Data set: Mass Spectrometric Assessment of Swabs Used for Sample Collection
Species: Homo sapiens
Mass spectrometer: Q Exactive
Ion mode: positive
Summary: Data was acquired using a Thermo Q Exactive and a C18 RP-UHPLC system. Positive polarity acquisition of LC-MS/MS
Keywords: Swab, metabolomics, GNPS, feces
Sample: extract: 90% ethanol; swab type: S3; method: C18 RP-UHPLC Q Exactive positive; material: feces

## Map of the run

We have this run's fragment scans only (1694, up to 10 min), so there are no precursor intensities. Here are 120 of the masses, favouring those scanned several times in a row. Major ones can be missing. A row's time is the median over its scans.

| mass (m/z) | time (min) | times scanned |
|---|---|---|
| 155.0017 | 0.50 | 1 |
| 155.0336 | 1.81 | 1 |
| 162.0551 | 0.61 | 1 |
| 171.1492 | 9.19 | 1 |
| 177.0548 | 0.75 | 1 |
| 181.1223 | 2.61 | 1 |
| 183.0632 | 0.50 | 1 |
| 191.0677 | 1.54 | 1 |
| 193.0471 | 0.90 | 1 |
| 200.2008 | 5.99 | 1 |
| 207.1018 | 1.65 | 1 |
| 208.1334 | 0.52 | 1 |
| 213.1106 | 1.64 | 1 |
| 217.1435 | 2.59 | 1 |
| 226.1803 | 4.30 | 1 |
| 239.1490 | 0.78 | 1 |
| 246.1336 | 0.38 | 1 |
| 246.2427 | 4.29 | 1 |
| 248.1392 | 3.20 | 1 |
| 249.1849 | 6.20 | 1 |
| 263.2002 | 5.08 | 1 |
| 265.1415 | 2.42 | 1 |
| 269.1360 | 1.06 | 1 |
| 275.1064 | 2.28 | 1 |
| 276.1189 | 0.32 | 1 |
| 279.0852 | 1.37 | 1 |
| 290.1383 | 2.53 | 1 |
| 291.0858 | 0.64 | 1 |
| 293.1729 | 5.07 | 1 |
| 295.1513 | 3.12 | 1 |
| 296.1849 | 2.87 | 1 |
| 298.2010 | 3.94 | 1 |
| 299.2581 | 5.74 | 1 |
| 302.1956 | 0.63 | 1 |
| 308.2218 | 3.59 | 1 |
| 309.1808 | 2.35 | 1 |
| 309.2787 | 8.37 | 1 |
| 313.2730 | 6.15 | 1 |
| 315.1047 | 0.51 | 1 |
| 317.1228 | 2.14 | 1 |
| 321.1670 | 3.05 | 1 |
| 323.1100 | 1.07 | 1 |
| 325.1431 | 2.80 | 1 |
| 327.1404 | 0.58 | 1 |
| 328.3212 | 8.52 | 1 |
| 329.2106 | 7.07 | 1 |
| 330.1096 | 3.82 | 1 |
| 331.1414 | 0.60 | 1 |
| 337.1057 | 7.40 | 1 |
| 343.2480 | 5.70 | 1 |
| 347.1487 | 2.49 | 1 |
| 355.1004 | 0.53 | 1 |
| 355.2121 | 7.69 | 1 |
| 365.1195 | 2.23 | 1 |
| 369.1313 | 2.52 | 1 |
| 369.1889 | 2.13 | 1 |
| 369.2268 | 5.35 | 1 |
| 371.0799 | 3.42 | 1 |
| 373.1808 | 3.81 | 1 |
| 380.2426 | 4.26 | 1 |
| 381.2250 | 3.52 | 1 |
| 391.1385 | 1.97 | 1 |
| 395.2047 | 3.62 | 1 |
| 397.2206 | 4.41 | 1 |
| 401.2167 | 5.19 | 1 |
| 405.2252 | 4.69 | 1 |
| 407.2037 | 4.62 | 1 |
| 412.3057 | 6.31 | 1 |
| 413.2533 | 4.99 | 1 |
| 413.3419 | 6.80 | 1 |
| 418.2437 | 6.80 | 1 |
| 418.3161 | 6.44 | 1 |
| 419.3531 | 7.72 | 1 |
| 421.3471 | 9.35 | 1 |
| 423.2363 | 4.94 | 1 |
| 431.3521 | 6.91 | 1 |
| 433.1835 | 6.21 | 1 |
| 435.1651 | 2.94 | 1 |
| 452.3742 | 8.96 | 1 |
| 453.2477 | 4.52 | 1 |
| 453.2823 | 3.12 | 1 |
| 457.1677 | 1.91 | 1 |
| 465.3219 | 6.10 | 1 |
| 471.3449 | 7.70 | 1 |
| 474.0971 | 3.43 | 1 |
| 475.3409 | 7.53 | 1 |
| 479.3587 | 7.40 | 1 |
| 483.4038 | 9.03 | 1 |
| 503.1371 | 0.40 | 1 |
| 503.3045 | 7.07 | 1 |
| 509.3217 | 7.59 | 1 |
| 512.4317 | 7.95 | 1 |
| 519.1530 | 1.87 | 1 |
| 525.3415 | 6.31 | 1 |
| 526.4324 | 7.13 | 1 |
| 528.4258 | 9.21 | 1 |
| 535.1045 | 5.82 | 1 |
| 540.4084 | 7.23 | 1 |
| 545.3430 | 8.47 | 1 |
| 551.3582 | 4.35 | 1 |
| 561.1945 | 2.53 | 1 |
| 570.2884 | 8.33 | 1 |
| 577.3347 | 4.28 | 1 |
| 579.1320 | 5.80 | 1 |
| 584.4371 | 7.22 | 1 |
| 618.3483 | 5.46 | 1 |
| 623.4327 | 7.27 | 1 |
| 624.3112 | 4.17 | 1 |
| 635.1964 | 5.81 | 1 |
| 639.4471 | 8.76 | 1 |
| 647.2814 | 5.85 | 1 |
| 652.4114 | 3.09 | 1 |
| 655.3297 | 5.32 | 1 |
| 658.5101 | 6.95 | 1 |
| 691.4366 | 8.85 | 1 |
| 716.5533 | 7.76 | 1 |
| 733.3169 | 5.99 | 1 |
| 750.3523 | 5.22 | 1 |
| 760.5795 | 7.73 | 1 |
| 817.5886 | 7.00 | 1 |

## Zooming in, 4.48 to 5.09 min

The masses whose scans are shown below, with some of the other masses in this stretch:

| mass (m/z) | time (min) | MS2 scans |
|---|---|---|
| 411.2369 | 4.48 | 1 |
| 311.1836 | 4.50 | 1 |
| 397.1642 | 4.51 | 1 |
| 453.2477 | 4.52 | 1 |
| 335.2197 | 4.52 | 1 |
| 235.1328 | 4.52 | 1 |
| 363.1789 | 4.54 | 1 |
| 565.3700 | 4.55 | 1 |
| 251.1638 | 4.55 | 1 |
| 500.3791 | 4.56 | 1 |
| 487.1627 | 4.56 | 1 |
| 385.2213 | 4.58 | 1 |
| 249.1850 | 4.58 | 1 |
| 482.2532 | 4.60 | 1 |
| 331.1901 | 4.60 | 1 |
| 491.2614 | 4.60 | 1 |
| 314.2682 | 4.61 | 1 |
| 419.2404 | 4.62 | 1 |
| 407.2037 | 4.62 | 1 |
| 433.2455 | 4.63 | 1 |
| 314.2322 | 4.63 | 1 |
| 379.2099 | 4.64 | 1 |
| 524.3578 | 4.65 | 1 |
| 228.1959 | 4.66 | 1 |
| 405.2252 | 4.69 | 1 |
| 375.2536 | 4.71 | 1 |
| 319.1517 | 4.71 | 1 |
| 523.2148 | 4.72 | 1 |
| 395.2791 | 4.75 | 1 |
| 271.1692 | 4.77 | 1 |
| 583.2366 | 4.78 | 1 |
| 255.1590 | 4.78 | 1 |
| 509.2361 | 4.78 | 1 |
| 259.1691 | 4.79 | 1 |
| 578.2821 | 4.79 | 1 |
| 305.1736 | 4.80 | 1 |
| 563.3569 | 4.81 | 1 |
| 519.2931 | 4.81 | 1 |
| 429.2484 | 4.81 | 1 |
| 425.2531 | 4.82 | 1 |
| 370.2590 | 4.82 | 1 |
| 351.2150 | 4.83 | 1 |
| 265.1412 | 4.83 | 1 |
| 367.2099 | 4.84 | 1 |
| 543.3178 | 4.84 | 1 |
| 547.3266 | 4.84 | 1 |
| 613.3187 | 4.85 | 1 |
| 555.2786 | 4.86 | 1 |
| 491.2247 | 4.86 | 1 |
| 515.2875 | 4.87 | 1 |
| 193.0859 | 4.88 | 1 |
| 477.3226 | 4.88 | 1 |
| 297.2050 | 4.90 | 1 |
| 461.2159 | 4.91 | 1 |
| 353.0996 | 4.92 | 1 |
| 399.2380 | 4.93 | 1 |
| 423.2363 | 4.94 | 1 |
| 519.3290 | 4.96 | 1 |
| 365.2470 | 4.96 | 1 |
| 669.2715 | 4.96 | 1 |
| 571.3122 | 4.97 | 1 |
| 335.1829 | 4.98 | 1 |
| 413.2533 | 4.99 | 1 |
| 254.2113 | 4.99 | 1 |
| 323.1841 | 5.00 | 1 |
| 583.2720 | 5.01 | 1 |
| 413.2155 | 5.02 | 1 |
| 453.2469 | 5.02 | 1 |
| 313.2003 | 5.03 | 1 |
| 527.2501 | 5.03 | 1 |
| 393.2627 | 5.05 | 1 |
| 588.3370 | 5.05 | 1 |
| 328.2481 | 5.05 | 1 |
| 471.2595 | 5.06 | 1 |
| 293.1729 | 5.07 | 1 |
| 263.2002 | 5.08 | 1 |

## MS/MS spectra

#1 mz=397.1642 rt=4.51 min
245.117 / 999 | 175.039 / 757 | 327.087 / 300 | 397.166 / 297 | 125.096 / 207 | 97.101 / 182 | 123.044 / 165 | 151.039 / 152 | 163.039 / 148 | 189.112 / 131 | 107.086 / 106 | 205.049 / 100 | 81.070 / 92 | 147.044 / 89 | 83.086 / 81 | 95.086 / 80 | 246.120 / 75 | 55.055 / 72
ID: Best ion formula, uncertain: C23H25O6+. Confidence 0.68.
Annotated peaks:
397.166 = C23H25O6+ precursor
327.087 = C18H15O6+ (loss of C5H10)
245.117 = C15H17O3+
205.049 = C11H9O4+
189.112 = C9H17O4+
175.039 = C10H7O3+
163.039 = C9H7O3+
151.039 = C8H7O3+
147.044 = C9H7O2+
123.044 = C7H7O2+
107.086 = C8H11+
97.101 = C7H13+
95.086 = C7H11+
83.086 = C6H11+
81.070 = C6H9+
55.055 = C4H7+

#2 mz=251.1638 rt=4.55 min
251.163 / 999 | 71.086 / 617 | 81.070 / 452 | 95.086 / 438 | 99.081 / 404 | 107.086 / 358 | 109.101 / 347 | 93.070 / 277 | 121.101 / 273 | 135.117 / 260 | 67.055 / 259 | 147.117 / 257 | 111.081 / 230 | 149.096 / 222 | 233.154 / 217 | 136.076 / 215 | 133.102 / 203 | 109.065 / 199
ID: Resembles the [M+H-H2O]+ spectrum of FA 18:3;O2 (m/z 293.2111); the precursor differs by -C3H6. Ion formula C15H23O3+. The scaffold is a hypothesis.
Annotated peaks:
251.163 = C15H23O3+ precursor
233.154 = C15H21O2+ (loss of H2O)
149.096 = C10H13O+
147.117 = C11H15+
135.117 = C10H15+
133.102 = C10H13+
111.081 = C7H11O+
109.101 = C8H13+
109.065 = C7H9O+
107.086 = C8H11+
95.086 = C7H11+
93.070 = C7H9+
81.070 = C6H9+
67.055 = C5H7+

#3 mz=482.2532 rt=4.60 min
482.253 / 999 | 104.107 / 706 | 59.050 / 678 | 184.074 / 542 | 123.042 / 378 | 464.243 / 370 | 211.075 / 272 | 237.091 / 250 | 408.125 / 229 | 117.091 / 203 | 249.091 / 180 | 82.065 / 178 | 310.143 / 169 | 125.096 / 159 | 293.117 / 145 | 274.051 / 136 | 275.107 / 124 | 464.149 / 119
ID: The ion is best explained as C28H36NO6+.
Annotated peaks:
482.253 = C28H36NO6+ precursor
464.243 = C28H34NO5+ (loss of H2O)
310.143 = C19H20NO3+
293.117 = C19H17O3+
275.107 = C19H15O2+
249.091 = C17H13O2+
237.091 = C16H13O2+
211.075 = C14H11O2+
117.091 = C6H13O2+
104.107 = C5H14NO+
82.065 = C5H8N+
59.050 = C3H7O+

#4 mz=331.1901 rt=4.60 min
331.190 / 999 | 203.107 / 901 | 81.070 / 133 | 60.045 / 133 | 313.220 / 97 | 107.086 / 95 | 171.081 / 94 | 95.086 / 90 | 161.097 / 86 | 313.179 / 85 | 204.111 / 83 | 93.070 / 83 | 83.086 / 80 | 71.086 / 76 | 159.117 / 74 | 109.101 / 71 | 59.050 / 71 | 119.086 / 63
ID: [M+H]+ of C20H26O4; best candidate, uncertain: 15-Hydroxy-7-oxodehydroabietic acid, CC(C)(O)c1ccc2c(c1)C(=O)CC1C(C)(C(=O)O)CCCC21C. Confidence 0.57. Class: Prenol lipids.
Ranked candidates for C20H26O4 [M+H]+:
15-Hydroxy-7-oxodehydroabietic acid, CC(C)(O)c1ccc2c(c1)C(=O)CC1C(C)(C(=O)O)CCCC21C: 57%
not listed: 43%
Annotated peaks:
331.190 = C20H27O4+ precursor
313.179 = C20H25O3+ (loss of H2O)
203.107 = C13H15O2+
171.081 = C12H11O+
161.097 = C11H13O+
159.117 = C12H15+
119.086 = C9H11+
109.101 = C8H13+
107.086 = C8H11+
95.086 = C7H11+
93.070 = C7H9+
83.086 = C6H11+
81.070 = C6H9+
71.086 = C5H11+
59.050 = C3H7O+

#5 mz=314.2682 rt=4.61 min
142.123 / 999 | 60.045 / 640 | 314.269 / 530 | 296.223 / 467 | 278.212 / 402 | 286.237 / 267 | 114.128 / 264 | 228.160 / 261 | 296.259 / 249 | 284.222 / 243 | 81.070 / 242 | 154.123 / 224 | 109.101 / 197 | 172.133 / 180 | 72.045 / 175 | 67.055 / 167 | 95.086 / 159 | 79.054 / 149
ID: The ion is C18H36NO3+. Confidence 1.00.
Annotated peaks:
314.269 = C18H36NO3+ precursor
296.259 = C18H34NO2+ (loss of H2O)
286.237 = C16H32NO3+ (loss of C2H4)
284.222 = C16H30NO3+ (loss of C2H6)
228.160 = C12H22NO3+ (loss of C6H14)
172.133 = C9H18NO2+
154.123 = C9H16NO+
142.123 = C8H16NO+
114.128 = C7H16N+
109.101 = C8H13+
95.086 = C7H11+
81.070 = C6H9+
79.054 = C6H7+
72.045 = C3H6NO+
67.055 = C5H7+
60.045 = C2H6NO+

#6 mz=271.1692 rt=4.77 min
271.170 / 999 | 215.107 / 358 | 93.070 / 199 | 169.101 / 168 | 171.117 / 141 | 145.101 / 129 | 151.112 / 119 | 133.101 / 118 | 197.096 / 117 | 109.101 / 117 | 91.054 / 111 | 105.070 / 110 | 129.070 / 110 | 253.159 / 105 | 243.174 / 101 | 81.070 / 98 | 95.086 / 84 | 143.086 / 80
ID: The ion is C18H23O2+. Confidence 0.99.
Annotated peaks:
271.170 = C18H23O2+ precursor
253.159 = C18H21O+ (loss of H2O)
243.174 = C17H23O+ (loss of CO)
215.107 = C14H15O2+ (loss of C4H8)
197.096 = C14H13O+ (loss of C4H10O)
171.117 = C13H15+
169.101 = C13H13+
151.112 = C10H15O+
145.101 = C11H13+
143.086 = C11H11+
133.101 = C10H13+
129.070 = C10H9+
109.101 = C8H13+
105.070 = C8H9+
95.086 = C7H11+
93.070 = C7H9+
91.054 = C7H7+
81.070 = C6H9+

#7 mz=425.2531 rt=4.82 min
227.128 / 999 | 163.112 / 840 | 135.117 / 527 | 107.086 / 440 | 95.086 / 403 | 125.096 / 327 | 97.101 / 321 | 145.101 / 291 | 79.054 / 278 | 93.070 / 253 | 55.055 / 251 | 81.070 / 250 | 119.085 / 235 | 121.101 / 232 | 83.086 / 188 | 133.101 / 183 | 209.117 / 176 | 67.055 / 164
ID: Tentative formulas, best first: C23H37O7+, score 0.82. Under C23H37O7+: fragment formulas: 227.128 C12H19O4+, 209.117 C12H17O3+, 163.112 C11H15O+, 145.101 C11H13+, 135.117 C10H15+, 133.101 C10H13+, 119.085 C9H11+, 107.086 C8H11+, 97.101 C7H13+, 95.086 C7H11+, 93.070 C7H9+, 83.086 C6H11+, 81.070 C6H9+, 79.054 C6H7+, 67.055 C5H7+, 55.055 C4H7+.

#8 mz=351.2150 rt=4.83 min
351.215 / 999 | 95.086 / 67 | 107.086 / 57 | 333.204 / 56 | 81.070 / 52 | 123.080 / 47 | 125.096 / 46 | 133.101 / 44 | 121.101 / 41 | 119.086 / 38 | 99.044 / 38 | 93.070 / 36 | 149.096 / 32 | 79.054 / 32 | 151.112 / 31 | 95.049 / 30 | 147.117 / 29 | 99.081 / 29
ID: Likely formula C20H30O5 ([M+H]+, ion C20H31O5+). Confidence 0.77.
Annotated peaks:
351.215 = C20H31O5+ precursor
151.112 = C10H15O+
149.096 = C10H13O+
147.117 = C11H15+
133.101 = C10H13+
123.080 = C8H11O+
119.086 = C9H11+
107.086 = C8H11+
99.081 = C6H11O+
99.044 = C5H7O2+
95.086 = C7H11+
95.049 = C6H7O+
93.070 = C7H9+
81.070 = C6H9+
79.054 = C6H7+

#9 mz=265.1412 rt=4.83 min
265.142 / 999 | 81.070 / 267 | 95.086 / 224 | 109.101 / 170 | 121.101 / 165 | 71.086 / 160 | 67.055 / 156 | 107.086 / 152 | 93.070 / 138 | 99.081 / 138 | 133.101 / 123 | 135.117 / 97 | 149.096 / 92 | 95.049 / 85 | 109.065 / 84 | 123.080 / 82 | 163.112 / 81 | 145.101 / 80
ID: Likely formula C13H22O4 ([M+Na]+, ion C13H22NaO4+). Confidence 0.74.
Annotated peaks:
265.142 = C13H22NaO4+ precursor
163.112 = C11H15O+
149.096 = C10H13O+
145.101 = C11H13+
135.117 = C10H15+
133.101 = C10H13+
123.080 = C8H11O+
109.101 = C8H13+
109.065 = C7H9O+
107.086 = C8H11+
99.081 = C6H11O+
95.086 = C7H11+
95.049 = C6H7O+
93.070 = C7H9+
81.070 = C6H9+
71.086 = C5H11+
67.055 = C5H7+

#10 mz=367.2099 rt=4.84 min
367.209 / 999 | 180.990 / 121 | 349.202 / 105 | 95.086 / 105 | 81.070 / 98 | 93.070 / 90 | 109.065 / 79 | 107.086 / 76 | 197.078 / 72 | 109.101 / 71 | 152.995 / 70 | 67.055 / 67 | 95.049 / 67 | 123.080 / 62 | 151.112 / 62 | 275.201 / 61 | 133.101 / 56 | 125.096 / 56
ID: By mass alone: 133.101 C10H13+, 123.080 C8H11O+, 109.101 C8H13+, 109.065 C7H9O+, 107.086 C8H11+, 95.086 C7H11+, 93.070 C7H9+, 81.070 C6H9+, 67.055 C5H7+.

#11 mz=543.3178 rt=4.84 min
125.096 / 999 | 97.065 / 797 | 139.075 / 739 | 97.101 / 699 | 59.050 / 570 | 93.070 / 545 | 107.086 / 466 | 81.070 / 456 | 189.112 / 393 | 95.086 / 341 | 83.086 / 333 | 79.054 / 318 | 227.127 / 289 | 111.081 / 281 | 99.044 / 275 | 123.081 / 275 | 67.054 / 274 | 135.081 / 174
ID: By mass alone: 135.081 C9H11O+, 123.081 C8H11O+, 111.081 C7H11O+, 107.086 C8H11+, 99.044 C5H7O2+, 97.101 C7H13+, 97.065 C6H9O+, 95.086 C7H11+, 93.070 C7H9+, 83.086 C6H11+, 81.070 C6H9+, 79.054 C6H7+, 67.054 C5H7+, 59.050 C3H7O+. Tentative formulas, best first: C28H47O10+, score 0.34. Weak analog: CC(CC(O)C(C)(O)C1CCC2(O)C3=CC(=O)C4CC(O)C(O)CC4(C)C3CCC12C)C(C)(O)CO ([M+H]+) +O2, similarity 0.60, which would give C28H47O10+.

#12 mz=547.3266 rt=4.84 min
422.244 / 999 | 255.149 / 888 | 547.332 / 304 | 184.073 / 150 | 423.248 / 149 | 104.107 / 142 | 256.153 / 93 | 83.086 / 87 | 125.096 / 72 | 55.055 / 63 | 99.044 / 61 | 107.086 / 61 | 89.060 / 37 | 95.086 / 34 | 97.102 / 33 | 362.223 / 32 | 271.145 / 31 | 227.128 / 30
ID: Likely formula C32H42N4O4 ([M+H]+, ion C32H43N4O4+). This scan alone may not settle the call. Confidence 0.73.
Annotated peaks:
547.332 = C32H43N4O4+ precursor
422.244 = C25H32N3O3+
255.149 = C16H19N2O+
107.086 = C8H11+
104.107 = C5H14NO+
99.044 = C5H7O2+
83.086 = C6H11+
55.055 = C4H7+

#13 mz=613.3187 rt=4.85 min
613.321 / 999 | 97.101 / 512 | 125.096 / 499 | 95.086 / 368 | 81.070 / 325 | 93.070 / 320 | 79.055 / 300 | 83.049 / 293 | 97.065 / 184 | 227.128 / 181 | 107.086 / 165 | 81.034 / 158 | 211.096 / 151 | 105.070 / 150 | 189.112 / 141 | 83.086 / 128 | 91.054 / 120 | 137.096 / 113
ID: By mass alone: 107.086 C8H11+, 105.070 C8H9+, 97.101 C7H13+, 97.065 C6H9O+, 95.086 C7H11+, 93.070 C7H9+, 91.054 C7H7+, 83.086 C6H11+, 83.049 C5H7O+, 81.070 C6H9+, 81.034 C5H5O+, 79.055 C6H7+. Often a marker: 91.054 (benzyl or tropylium); isomers are possible.

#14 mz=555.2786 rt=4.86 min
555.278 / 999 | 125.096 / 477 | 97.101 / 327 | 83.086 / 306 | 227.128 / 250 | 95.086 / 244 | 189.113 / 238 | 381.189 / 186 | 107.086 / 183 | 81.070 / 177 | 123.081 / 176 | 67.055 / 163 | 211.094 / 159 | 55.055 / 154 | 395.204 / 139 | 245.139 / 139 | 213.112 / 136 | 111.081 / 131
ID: By mass alone: 123.081 C8H11O+, 111.081 C7H11O+, 107.086 C8H11+, 97.101 C7H13+, 95.086 C7H11+, 83.086 C6H11+, 81.070 C6H9+, 67.055 C5H7+, 55.055 C4H7+. Tentative formulas, best first: C26H44NaO11+, score 0.14.

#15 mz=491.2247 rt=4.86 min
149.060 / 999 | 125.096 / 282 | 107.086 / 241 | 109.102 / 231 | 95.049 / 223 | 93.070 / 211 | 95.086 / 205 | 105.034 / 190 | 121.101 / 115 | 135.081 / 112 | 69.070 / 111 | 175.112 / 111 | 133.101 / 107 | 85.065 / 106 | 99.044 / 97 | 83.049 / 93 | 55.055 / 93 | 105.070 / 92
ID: By mass alone: 135.081 C9H11O+, 133.101 C10H13+, 109.102 C8H13+, 107.086 C8H11+, 105.070 C8H9+, 99.044 C5H7O2+, 95.086 C7H11+, 95.049 C6H7O+, 93.070 C7H9+, 85.065 C5H9O+, 83.049 C5H7O+, 69.070 C5H9+, 55.055 C4H7+. Tentative formulas, best first: C21H35N2O11+, score 0.26.

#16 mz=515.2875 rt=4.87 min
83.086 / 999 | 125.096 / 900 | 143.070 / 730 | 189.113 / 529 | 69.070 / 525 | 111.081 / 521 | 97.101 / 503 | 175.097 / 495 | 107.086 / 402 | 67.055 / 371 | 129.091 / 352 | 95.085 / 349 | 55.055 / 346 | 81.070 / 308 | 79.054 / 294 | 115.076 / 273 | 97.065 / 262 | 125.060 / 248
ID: By mass alone: 143.070 C7H11O3+, 129.091 C7H13O2+, 125.060 C7H9O2+, 115.076 C6H11O2+, 111.081 C7H11O+, 107.086 C8H11+, 97.101 C7H13+, 97.065 C6H9O+, 95.085 C7H11+, 83.086 C6H11+, 81.070 C6H9+, 79.054 C6H7+, 69.070 C5H9+, 67.055 C5H7+, 55.055 C4H7+.

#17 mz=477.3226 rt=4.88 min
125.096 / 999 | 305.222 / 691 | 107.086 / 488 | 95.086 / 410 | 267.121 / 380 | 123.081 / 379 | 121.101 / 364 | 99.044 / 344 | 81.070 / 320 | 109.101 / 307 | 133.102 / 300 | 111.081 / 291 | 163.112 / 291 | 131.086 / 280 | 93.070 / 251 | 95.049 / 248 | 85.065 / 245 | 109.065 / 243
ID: Best ion formula, uncertain: C28H45O6+. This scan alone may not settle the call. Confidence 0.85.
Annotated peaks:
163.112 = C11H15O+
133.102 = C10H13+
131.086 = C10H11+
123.081 = C8H11O+
111.081 = C7H11O+
109.101 = C8H13+
109.065 = C7H9O+
107.086 = C8H11+
99.044 = C5H7O2+
95.086 = C7H11+
95.049 = C6H7O+
93.070 = C7H9+
85.065 = C5H9O+
81.070 = C6H9+

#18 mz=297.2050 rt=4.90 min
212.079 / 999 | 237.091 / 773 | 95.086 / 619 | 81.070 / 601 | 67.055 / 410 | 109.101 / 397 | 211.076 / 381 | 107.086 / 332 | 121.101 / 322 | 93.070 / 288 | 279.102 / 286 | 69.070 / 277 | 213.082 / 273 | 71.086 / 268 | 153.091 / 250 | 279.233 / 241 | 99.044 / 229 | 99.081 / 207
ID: The ion is C17H29O4+. Confidence 0.96.
Annotated peaks:
153.091 = C9H13O2+
109.101 = C8H13+
107.086 = C8H11+
99.081 = C6H11O+
99.044 = C5H7O2+
95.086 = C7H11+
93.070 = C7H9+
81.070 = C6H9+
71.086 = C5H11+
69.070 = C5H9+
67.055 = C5H7+

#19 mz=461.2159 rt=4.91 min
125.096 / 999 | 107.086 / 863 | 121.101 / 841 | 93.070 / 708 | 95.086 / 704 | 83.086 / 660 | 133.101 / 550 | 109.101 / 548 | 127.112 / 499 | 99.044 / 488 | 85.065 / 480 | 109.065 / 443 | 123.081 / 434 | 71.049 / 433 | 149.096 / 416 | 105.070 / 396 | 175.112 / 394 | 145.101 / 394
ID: Tentative formulas, best first: C25H33O8+, score 0.73. The first would be C25H32O8 as [M+H]+. Under C25H33O8+: peaks explained: 175.112 C12H15O+, 149.096 C10H13O+, 145.101 C11H13+, 133.101 C10H13+, 127.112 C8H15O+, 123.081 C8H11O+, 109.101 C8H13+, 109.065 C7H9O+, 107.086 C8H11+, 105.070 C8H9+, 99.044 C5H7O2+, 95.086 C7H11+, 93.070 C7H9+, 85.065 C5H9O+, 83.086 C6H11+, 71.049 C4H7O+.

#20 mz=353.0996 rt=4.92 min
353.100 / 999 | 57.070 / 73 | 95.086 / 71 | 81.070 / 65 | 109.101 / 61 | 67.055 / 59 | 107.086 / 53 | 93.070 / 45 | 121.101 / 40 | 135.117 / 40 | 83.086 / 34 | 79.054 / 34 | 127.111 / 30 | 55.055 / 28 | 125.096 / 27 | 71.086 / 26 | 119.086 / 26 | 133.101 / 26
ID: Best ion formula, uncertain: C18H18NaO6+. Confidence 0.63.
Annotated peaks:
353.100 = C18H18NaO6+ precursor
135.117 = C10H15+
133.101 = C10H13+
119.086 = C9H11+
109.101 = C8H13+
107.086 = C8H11+
95.086 = C7H11+
93.070 = C7H9+
83.086 = C6H11+
81.070 = C6H9+
79.054 = C6H7+
71.086 = C5H11+
67.055 = C5H7+
57.070 = C4H9+
55.055 = C4H7+

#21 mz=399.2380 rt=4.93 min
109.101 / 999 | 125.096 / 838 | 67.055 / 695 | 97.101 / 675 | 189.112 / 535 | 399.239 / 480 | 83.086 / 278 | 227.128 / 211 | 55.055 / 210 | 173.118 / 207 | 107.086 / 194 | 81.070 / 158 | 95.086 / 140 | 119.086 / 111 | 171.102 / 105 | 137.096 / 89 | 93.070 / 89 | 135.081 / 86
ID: Likely formula C21H34O7 ([M+H]+, ion C21H35O7+). Confidence 0.72.
Annotated peaks:
399.239 = C21H35O7+ precursor
227.128 = C12H19O4+
189.112 = C9H17O4+
173.118 = C9H17O3+
171.102 = C9H15O3+
137.096 = C9H13O+
135.081 = C9H11O+
119.086 = C9H11+
109.101 = C8H13+
107.086 = C8H11+
97.101 = C7H13+
95.086 = C7H11+
93.070 = C7H9+
83.086 = C6H11+
81.070 = C6H9+
67.055 = C5H7+
55.055 = C4H7+

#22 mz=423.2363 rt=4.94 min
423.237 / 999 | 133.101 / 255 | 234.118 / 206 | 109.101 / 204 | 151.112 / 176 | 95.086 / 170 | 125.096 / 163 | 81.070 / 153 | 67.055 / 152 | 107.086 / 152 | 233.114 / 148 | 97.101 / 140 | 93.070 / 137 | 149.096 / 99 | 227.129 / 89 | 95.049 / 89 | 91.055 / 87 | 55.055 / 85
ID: By mass alone: 149.096 C10H13O+, 133.101 C10H13+, 109.101 C8H13+, 107.086 C8H11+, 97.101 C7H13+, 95.086 C7H11+, 95.049 C6H7O+, 93.070 C7H9+, 91.055 C7H7+, 81.070 C6H9+, 67.055 C5H7+, 55.055 C4H7+. Often a marker: 91.055 (benzyl or tropylium); isomers are possible.

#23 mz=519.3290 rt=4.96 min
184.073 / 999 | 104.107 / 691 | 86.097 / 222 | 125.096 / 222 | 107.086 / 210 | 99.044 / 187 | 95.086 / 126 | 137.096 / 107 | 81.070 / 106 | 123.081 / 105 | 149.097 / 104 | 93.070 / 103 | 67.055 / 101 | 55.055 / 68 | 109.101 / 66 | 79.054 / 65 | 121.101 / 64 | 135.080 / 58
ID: By mass alone: 149.097 C10H13O+, 137.096 C9H13O+, 135.080 C9H11O+, 123.081 C8H11O+, 109.101 C8H13+, 107.086 C8H11+, 104.107 C5H14NO+, 99.044 C5H7O2+, 95.086 C7H11+, 93.070 C7H9+, 86.097 C5H12N+, 81.070 C6H9+, 79.054 C6H7+, 67.055 C5H7+, 55.055 C4H7+. Often a marker: 104.107 (choline); isomers are possible.

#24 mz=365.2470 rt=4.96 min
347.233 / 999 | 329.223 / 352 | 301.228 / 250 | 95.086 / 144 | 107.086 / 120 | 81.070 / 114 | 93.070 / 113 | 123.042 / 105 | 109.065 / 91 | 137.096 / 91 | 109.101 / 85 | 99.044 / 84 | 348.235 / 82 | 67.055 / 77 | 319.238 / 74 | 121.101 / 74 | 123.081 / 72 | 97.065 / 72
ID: By mass alone: 123.081 C8H11O+, 109.101 C8H13+, 109.065 C7H9O+, 107.086 C8H11+, 99.044 C5H7O2+, 97.065 C6H9O+, 95.086 C7H11+, 93.070 C7H9+, 81.070 C6H9+, 67.055 C5H7+.

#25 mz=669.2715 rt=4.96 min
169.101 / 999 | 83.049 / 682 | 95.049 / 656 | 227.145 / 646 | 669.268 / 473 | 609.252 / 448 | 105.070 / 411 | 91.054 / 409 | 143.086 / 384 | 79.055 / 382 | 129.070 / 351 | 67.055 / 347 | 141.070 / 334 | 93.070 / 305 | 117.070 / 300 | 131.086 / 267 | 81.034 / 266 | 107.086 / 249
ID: Likely formula C30H46O15 ([M+Na]+, ion C30H46NaO15+). Another ion of the same compound would help confirm this. Confidence 0.83.
Annotated peaks:
669.268 = C30H46NaO15+ precursor
609.252 = C28H42NaO13+ (loss of C2H4O2)
169.101 = C13H13+
143.086 = C11H11+
141.070 = C11H9+
131.086 = C10H11+
129.070 = C10H9+
117.070 = C9H9+
107.086 = C8H11+
105.070 = C8H9+
95.049 = C6H7O+
93.070 = C7H9+
91.054 = C7H7+
83.049 = C5H7O+
81.034 = C5H5O+
79.055 = C6H7+
67.055 = C5H7+

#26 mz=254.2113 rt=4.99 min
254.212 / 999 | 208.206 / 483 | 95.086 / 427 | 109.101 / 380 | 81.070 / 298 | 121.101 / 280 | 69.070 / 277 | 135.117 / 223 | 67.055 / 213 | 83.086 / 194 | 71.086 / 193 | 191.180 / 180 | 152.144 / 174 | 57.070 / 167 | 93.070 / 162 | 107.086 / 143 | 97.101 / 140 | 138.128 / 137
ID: The ion is C15H28NO2+. Confidence 0.99.
Annotated peaks:
254.212 = C15H28NO2+ precursor
208.206 = C14H26N+ (loss of CH2O2)
191.180 = C14H23+ (loss of CH5NO2)
152.144 = C10H18N+
138.128 = C9H16N+
135.117 = C10H15+
109.101 = C8H13+
107.086 = C8H11+
97.101 = C7H13+
95.086 = C7H11+
93.070 = C7H9+
83.086 = C6H11+
81.070 = C6H9+
71.086 = C5H11+
69.070 = C5H9+
67.055 = C5H7+
57.070 = C4H9+

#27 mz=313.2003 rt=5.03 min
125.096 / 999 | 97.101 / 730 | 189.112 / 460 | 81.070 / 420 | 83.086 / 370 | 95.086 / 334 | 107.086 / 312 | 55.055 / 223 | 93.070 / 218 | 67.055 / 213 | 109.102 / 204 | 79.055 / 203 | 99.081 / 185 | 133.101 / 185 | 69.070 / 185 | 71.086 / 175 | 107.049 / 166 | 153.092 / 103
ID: Best ion formula, uncertain: C17H29O5+. Confidence 0.88.
Annotated peaks:
189.112 = C9H17O4+
153.092 = C9H13O2+
133.101 = C10H13+
109.102 = C8H13+
107.086 = C8H11+
107.049 = C7H7O+
99.081 = C6H11O+
97.101 = C7H13+
95.086 = C7H11+
93.070 = C7H9+
83.086 = C6H11+
81.070 = C6H9+
79.055 = C6H7+
71.086 = C5H11+
69.070 = C5H9+
67.055 = C5H7+
55.055 = C4H7+

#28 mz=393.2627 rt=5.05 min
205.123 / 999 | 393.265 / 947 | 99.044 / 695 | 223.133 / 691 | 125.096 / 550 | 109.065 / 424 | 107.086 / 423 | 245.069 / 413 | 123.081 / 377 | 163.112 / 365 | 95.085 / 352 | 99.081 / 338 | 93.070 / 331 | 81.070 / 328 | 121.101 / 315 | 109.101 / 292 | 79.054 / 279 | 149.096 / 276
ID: The ion is C23H37O5+. Confidence 0.98.
Annotated peaks:
393.265 = C23H37O5+ precursor
223.133 = C13H19O3+
205.123 = C13H17O2+
163.112 = C11H15O+
149.096 = C10H13O+
123.081 = C8H11O+
109.101 = C8H13+
109.065 = C7H9O+
107.086 = C8H11+
99.081 = C6H11O+
99.044 = C5H7O2+
95.085 = C7H11+
93.070 = C7H9+
81.070 = C6H9+
79.054 = C6H7+

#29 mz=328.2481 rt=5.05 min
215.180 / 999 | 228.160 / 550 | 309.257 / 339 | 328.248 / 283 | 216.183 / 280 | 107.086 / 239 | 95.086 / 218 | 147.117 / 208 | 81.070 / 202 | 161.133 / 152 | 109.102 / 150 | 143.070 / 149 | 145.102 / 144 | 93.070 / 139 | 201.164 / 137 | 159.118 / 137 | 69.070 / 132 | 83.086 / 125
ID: Best ion formula, uncertain: C18H34NO4+. Confidence 0.83.
Ranked candidates for C18H30O4 [M+NH4]+:
CC(=O)OC1(C)CC(O)C2C(C)(C)CCCC2(C)C1CC=O: 15%
not listed: 85%
Annotated peaks:
328.248 = C18H34NO4+ precursor
228.160 = C12H22NO3+
215.180 = C16H23+
201.164 = C15H21+
161.133 = C12H17+
159.118 = C12H15+
147.117 = C11H15+
145.102 = C11H13+
143.070 = C7H11O3+
109.102 = C8H13+
107.086 = C8H11+
95.086 = C7H11+
93.070 = C7H9+
83.086 = C6H11+
81.070 = C6H9+
69.070 = C5H9+

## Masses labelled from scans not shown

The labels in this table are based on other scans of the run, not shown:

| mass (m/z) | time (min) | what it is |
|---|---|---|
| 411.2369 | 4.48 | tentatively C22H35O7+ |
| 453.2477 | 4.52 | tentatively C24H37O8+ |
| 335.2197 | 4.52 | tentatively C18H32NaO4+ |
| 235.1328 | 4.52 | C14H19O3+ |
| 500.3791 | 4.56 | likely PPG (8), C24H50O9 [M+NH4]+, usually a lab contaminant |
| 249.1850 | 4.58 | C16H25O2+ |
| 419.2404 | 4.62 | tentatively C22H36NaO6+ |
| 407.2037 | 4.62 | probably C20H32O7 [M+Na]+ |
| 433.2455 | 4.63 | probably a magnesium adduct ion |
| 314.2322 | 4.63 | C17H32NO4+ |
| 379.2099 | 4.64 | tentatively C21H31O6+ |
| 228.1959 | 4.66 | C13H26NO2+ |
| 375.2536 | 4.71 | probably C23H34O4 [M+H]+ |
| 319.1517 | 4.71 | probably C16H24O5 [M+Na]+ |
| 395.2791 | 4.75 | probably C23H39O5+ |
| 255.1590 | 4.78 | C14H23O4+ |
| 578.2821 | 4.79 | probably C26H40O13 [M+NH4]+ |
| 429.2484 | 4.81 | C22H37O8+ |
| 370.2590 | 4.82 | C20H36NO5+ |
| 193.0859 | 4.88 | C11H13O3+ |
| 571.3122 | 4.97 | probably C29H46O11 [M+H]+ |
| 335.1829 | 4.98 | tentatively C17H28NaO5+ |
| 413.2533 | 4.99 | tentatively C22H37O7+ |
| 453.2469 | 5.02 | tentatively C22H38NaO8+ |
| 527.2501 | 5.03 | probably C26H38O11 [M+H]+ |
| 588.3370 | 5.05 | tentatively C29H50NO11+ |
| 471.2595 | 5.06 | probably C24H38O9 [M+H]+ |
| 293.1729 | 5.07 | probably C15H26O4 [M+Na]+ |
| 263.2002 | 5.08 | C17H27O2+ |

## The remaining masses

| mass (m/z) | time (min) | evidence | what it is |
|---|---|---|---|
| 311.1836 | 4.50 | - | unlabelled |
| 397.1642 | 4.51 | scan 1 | tentatively C23H25O6+ |
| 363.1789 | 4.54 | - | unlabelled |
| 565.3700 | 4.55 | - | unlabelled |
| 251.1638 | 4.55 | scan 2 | C15H23O3+ |
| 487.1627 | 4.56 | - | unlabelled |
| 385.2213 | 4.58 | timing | probably [M+H]+ of the molecule that gives 407.2037 (C20H32O7) |
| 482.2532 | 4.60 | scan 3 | C28H36NO6+ |
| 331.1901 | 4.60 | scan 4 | tentatively 15-Hydroxy-7-oxodehydroabietic acid, C20H26O4 [M+H]+ |
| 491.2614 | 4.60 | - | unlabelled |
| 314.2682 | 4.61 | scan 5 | C18H36NO3+ |
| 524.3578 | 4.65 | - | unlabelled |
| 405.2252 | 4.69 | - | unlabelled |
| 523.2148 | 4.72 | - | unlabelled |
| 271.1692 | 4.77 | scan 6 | C18H23O2+ |
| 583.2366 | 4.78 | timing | probably [M+Na]+ of the molecule that gives 578.2821 (C26H40O13) |
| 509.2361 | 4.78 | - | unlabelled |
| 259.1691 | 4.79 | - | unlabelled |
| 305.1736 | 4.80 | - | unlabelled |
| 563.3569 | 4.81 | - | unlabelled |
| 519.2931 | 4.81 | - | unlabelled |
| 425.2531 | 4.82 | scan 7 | unlabelled |
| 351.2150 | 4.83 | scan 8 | probably C20H30O5 [M+H]+ |
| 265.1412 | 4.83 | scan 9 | probably C13H22O4 [M+Na]+ |
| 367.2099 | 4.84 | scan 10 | unlabelled |
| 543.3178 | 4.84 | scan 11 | unlabelled |
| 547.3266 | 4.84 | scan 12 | probably C32H42N4O4 [M+H]+ |
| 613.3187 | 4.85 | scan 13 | unlabelled |
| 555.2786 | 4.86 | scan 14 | unlabelled |
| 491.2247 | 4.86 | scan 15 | unlabelled |
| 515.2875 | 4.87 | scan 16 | unlabelled |
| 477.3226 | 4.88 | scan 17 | tentatively C28H45O6+ |
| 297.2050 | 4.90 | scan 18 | C17H29O4+ |
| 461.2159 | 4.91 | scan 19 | unlabelled |
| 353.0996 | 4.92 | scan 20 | tentatively C18H18NaO6+ |
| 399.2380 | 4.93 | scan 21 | probably C21H34O7 [M+H]+ |
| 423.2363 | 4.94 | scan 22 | unlabelled |
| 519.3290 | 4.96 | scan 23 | unlabelled |
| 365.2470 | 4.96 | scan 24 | unlabelled |
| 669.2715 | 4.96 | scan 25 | probably C30H46O15 [M+Na]+ |
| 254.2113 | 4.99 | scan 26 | C15H28NO2+ |
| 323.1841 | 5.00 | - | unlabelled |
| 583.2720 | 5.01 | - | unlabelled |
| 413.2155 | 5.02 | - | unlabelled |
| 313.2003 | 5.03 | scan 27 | tentatively C17H29O5+ |
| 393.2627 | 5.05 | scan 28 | C23H37O5+ |
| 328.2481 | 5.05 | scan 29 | tentatively C18H34NO4+ |

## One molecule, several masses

- At 4.62 min, 2 masses probably come from one molecule, C20H32O7: 407.2037 [M+Na]+ and 385.2213 [M+H]+.
- At 4.79 min, 2 masses probably come from one molecule, C26H40O13: 578.2821 [M+NH4]+ and 583.2366 [M+Na]+.